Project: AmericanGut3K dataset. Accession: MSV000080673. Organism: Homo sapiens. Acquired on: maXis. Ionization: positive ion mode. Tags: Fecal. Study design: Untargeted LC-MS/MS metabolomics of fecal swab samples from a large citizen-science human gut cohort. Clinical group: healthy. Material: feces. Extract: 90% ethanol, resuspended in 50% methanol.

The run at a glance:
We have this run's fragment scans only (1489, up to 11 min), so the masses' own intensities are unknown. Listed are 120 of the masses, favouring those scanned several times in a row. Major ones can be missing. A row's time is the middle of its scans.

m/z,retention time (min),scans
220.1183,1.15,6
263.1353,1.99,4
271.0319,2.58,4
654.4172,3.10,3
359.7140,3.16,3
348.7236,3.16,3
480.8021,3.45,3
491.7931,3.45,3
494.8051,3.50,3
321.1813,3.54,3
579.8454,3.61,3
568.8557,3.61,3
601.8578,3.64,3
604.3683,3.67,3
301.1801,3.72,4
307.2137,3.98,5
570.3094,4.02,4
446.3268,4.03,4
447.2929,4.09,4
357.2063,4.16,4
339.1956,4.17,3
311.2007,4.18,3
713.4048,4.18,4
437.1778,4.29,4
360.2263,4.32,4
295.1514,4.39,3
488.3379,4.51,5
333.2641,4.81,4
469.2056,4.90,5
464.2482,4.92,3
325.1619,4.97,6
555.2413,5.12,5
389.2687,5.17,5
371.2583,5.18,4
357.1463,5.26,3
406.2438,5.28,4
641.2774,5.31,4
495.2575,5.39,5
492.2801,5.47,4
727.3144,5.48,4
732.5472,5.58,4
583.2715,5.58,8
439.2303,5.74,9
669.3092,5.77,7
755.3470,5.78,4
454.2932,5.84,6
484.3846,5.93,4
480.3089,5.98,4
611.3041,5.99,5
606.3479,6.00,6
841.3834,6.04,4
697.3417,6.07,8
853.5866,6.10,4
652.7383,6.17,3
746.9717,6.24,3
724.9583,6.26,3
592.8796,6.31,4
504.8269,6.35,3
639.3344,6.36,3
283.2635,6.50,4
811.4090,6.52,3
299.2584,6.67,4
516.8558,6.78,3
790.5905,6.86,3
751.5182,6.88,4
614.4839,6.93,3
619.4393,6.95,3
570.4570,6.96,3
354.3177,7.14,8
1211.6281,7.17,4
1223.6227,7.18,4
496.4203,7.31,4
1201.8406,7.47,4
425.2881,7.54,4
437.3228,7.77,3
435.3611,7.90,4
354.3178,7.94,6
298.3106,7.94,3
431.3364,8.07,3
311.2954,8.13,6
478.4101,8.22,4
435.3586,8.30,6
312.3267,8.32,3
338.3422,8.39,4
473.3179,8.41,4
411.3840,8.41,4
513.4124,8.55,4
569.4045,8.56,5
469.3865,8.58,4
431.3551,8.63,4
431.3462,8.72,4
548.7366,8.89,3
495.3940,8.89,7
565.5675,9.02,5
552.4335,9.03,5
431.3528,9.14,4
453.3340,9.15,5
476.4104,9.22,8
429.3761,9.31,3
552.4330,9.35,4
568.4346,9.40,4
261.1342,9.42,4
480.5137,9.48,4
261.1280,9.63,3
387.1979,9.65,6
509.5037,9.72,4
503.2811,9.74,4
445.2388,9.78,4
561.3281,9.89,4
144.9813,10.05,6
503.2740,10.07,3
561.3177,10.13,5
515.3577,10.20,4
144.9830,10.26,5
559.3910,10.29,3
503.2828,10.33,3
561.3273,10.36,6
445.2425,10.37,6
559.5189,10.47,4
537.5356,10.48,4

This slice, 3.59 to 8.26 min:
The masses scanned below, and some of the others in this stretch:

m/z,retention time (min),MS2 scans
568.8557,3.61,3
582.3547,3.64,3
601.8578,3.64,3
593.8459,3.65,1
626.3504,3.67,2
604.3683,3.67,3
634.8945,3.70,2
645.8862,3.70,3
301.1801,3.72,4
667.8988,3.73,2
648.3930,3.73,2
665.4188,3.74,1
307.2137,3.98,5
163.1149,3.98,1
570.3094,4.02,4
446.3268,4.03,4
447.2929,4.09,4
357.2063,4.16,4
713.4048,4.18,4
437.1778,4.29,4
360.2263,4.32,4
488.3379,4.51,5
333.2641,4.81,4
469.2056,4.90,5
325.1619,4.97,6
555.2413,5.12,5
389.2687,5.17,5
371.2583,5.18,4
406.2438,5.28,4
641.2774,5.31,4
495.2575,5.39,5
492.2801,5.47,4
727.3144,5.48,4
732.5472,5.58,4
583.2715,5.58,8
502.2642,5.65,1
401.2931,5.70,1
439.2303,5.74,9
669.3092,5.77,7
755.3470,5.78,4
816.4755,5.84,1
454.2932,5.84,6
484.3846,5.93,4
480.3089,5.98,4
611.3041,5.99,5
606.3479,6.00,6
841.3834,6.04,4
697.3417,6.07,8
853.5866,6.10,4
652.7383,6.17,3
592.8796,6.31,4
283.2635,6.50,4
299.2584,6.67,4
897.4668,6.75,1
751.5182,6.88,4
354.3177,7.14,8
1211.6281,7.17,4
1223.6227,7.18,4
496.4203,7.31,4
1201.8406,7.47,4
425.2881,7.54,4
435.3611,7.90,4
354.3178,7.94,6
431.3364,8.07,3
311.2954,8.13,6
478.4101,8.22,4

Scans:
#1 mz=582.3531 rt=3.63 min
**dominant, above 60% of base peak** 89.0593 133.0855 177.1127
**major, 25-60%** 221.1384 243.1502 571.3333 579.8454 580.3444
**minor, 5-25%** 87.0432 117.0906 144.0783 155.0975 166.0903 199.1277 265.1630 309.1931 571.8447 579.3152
Fragments with one fitting formula: 89.0593 C4H9O2+, 87.0432 C4H7O2+. Often a marker: 89.0593 (polyethylene glycol unit); isomers are possible.

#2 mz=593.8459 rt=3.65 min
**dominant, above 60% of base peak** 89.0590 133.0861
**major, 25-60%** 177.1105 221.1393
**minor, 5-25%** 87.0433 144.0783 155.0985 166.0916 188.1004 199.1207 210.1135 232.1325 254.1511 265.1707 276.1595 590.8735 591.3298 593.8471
Fragments with one fitting formula: 133.0861 C6H13O3+, 89.0590 C4H9O2+, 87.0433 C4H7O2+. Often a marker: 133.0861 (polyethylene glycol unit), 89.0590 (polyethylene glycol unit); isomers are possible.

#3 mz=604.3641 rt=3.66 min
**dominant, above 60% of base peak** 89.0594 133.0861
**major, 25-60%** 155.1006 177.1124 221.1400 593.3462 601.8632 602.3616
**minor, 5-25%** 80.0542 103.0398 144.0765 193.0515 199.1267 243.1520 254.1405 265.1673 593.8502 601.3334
Fragments with one fitting formula: 133.0861 C6H13O3+, 89.0594 C4H9O2+. Often a marker: 133.0861 (polyethylene glycol unit), 89.0594 (polyethylene glycol unit); isomers are possible.

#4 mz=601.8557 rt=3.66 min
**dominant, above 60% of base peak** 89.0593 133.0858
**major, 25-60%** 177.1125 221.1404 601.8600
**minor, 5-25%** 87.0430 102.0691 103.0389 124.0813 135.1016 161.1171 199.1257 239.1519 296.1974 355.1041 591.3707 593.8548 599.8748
Fragments with one fitting formula: 135.1016 C6H15O3+, 103.0389 C4H7O3+, 89.0593 C4H9O2+, 87.0430 C4H7O2+. Often a marker: 89.0593 (polyethylene glycol unit); isomers are possible.

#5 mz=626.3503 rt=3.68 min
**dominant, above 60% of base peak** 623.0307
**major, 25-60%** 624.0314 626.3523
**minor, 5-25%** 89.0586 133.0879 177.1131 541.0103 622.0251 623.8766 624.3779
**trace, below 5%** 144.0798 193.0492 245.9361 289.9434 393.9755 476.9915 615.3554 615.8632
Best ion formula, uncertain: C30H53NNaO11+. This ion alone may not settle the call. Much of the strong signal is not assigned to this ion.

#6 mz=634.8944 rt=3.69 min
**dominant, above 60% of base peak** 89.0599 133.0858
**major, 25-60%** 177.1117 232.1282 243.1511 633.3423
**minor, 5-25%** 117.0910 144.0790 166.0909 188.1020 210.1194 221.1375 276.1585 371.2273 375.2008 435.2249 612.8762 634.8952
Fragments with one fitting formula: 117.0910 C6H13O2+, 89.0599 C4H9O2+. Often a marker: 89.0599 (polyethylene glycol unit); isomers are possible.

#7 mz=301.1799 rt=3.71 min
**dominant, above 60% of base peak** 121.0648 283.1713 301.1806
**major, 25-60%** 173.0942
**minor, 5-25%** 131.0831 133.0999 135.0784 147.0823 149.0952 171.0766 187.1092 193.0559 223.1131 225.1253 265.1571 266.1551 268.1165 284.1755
Composition C19H25O3+; not identified further. This scan alone may not settle the call.

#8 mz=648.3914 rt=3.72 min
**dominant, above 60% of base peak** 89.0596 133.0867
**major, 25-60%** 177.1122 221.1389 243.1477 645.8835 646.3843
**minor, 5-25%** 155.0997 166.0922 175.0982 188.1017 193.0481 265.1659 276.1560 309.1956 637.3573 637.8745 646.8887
Best ion formula, uncertain: C32H58NO12+. This scan alone may not settle the call.

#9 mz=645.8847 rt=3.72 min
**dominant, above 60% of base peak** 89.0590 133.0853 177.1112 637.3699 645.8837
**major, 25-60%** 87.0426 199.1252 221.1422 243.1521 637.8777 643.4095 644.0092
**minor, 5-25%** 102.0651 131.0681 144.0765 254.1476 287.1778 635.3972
Fragments with one fitting formula: 102.0651 C3H8N3O+, 89.0590 C4H9O2+. Often a marker: 89.0590 (polyethylene glycol unit); isomers are possible.

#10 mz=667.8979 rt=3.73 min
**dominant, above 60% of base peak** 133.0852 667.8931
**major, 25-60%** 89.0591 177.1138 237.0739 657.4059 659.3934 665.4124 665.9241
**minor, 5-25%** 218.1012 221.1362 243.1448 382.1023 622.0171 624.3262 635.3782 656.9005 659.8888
Fragments with one fitting formula: 89.0591 C4H9O2+. Often a marker: 89.0591 (polyethylene glycol unit); isomers are possible.

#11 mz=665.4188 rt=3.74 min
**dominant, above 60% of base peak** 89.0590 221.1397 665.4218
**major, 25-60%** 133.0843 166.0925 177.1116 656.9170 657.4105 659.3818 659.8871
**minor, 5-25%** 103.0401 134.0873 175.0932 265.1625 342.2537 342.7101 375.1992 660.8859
Best ion formula, uncertain: C32H66KO11+. This scan alone may not settle the call. Much of the strong signal is not assigned to this ion.

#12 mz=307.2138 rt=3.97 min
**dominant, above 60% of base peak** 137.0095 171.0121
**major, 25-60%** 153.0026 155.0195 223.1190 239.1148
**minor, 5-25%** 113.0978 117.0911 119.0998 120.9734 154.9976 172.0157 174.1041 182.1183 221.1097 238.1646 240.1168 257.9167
Fragments with one fitting formula: 117.0911 C6H13O2+.

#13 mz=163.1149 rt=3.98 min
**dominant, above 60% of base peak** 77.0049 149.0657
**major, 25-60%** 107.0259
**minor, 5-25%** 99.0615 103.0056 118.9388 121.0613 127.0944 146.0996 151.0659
Best ion formula, uncertain: C8H19OS+. This scan alone may not settle the call. Much of the strong signal is not assigned to this ion.

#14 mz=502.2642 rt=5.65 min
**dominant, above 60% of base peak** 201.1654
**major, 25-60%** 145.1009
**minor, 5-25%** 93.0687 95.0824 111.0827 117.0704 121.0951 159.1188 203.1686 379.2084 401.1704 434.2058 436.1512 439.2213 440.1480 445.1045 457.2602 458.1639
Fragments with one fitting formula: 145.1009 C11H13+, 117.0704 C9H9+.

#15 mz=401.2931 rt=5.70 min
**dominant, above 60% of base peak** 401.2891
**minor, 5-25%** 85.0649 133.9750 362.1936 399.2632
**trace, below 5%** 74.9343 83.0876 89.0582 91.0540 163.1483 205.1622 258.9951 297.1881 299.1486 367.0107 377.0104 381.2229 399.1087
Fragments with one fitting formula: 163.1483 C12H19+, 91.0540 C7H7+, 85.0649 C5H9O+. Often a marker: 91.0540 (benzyl or tropylium); isomers are possible.

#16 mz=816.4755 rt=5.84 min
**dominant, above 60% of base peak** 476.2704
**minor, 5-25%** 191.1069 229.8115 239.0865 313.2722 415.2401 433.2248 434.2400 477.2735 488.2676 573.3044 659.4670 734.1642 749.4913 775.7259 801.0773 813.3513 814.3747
Best ion formula, uncertain: C41H70NO15+. This ion alone may not settle the call.
Peak assignments:
- 488.2676: C20H42NO12+
- 476.2704: C19H42NO12+
- 434.2400: C20H36NO9+
- 433.2248: C17H37O12+
- 415.2401: C32H31+
- 313.2722: C19H37O3+
- 239.0865: C19H11+
- 191.1069: C12H15O2+

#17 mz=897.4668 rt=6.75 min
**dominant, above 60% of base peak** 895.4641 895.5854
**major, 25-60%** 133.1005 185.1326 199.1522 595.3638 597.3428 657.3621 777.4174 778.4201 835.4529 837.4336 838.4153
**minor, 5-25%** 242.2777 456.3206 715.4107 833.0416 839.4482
Fragments with one fitting formula: 133.1005 C10H13+.

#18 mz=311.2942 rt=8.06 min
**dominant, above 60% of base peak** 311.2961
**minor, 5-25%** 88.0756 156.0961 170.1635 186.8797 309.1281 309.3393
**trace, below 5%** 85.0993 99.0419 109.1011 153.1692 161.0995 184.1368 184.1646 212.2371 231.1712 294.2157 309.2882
Best ion formula, uncertain: C20H39O2+.

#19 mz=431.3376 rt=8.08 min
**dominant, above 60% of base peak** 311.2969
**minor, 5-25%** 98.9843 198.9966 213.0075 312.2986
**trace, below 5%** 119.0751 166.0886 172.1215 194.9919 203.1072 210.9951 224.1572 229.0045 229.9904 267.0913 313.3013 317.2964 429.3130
Composition C24H47O6+; not identified further. This scan alone may not settle the call.

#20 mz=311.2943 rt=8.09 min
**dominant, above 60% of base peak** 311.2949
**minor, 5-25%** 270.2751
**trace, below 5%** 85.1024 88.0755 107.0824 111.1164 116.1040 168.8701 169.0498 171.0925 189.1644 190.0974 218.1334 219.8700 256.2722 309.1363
Best ion formula, uncertain: C20H39O2+.

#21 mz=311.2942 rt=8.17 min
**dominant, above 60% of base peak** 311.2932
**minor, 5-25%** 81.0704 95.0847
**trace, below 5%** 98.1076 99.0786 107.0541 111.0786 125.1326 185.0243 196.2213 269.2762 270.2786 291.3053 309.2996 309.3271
Best ion formula, uncertain: C20H39O2+.

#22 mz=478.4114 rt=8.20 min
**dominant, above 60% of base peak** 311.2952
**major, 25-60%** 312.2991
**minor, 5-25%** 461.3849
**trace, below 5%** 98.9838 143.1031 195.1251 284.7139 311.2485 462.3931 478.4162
Composition C26H56NO6+; not identified further. Much of the strong signal is not assigned to this ion.

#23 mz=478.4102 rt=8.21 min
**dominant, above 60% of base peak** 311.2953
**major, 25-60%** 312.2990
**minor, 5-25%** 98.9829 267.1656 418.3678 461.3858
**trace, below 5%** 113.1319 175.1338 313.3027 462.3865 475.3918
Composition C26H56NO6+; not identified further. Much of the strong signal is not assigned to this ion.

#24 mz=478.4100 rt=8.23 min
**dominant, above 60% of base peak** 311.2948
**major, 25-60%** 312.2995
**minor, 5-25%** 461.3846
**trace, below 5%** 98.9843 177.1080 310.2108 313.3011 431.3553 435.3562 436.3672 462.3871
Composition C26H56NO6+; not identified further. Much of the strong signal is not assigned to this ion.

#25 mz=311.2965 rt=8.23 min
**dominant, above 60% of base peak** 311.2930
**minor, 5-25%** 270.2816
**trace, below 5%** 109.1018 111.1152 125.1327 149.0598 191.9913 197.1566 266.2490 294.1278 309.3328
Composition C20H39O2+; not identified further. This scan alone may not settle the call.

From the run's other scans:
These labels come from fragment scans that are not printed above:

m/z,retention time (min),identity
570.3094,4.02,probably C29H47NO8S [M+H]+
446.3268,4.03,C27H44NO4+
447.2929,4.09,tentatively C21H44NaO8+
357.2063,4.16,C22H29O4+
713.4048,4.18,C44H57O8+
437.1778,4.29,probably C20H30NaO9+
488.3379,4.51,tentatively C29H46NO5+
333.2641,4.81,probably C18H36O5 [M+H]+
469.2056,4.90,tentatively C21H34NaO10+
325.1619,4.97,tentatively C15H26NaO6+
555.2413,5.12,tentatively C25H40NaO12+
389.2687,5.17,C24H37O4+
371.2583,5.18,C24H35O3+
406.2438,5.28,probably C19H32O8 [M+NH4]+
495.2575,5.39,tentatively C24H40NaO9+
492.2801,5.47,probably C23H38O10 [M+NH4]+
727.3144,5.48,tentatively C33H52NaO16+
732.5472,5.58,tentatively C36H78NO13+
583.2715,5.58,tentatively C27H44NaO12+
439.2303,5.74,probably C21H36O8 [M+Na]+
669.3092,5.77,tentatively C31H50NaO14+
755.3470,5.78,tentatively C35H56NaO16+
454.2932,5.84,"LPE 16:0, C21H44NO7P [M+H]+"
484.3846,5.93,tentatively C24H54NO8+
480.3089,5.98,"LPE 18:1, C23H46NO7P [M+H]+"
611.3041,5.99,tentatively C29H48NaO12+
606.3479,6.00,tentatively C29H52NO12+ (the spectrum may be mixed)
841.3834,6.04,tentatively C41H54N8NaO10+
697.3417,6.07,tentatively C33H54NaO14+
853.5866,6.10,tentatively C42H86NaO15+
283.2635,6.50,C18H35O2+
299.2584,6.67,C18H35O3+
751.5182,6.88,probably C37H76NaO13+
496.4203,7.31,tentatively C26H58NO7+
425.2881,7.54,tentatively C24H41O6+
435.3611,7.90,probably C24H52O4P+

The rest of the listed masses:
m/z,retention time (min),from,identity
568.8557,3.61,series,"probably a PEG-type polymer or detergent, one of a series with steps of C2H4O"
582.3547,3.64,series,"probably a PEG-type polymer or detergent, one of a series with steps of C2H4O"
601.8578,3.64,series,"probably a PEG-type polymer or detergent, one of a series with steps of C2H4O"
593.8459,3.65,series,"probably a PEG-type polymer or detergent, one of a series with steps of C2H4O"
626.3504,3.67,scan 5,tentatively C30H53NNaO11+ (the spectrum may be mixed)
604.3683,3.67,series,"probably a PEG-type polymer or detergent, one of a series with steps of C2H4O"
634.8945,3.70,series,"probably a PEG-type polymer or detergent, one of a series with steps of C2H4O"
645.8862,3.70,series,"probably a PEG-type polymer or detergent, one of a series with steps of C2H4O"
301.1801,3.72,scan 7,probably C19H25O3+
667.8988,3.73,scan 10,unlabelled
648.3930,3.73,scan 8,"tentatively C32H58NO12+, in a PEG-type series, so probably a contaminant"
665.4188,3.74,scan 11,tentatively C32H66KO11+ (the spectrum may be mixed)
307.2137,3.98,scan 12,unlabelled
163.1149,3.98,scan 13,tentatively C8H19OS+ (the spectrum may be mixed)
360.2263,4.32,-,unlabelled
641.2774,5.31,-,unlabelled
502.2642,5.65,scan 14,unlabelled
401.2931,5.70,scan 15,unlabelled
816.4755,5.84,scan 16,tentatively C41H70NO15+
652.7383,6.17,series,"probably a PEG-type polymer or detergent, one of a series with steps of C2H4O"
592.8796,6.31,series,"probably a PEG-type polymer or detergent, one of a series with steps of C2H4O"
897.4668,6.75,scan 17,unlabelled
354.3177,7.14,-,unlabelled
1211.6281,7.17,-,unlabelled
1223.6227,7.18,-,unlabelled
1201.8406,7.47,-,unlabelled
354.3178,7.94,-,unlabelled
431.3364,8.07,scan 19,probably C24H47O6+
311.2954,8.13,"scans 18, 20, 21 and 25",tentatively C20H39O2+
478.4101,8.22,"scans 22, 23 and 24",probably C26H56NO6+ (the spectrum may be mixed)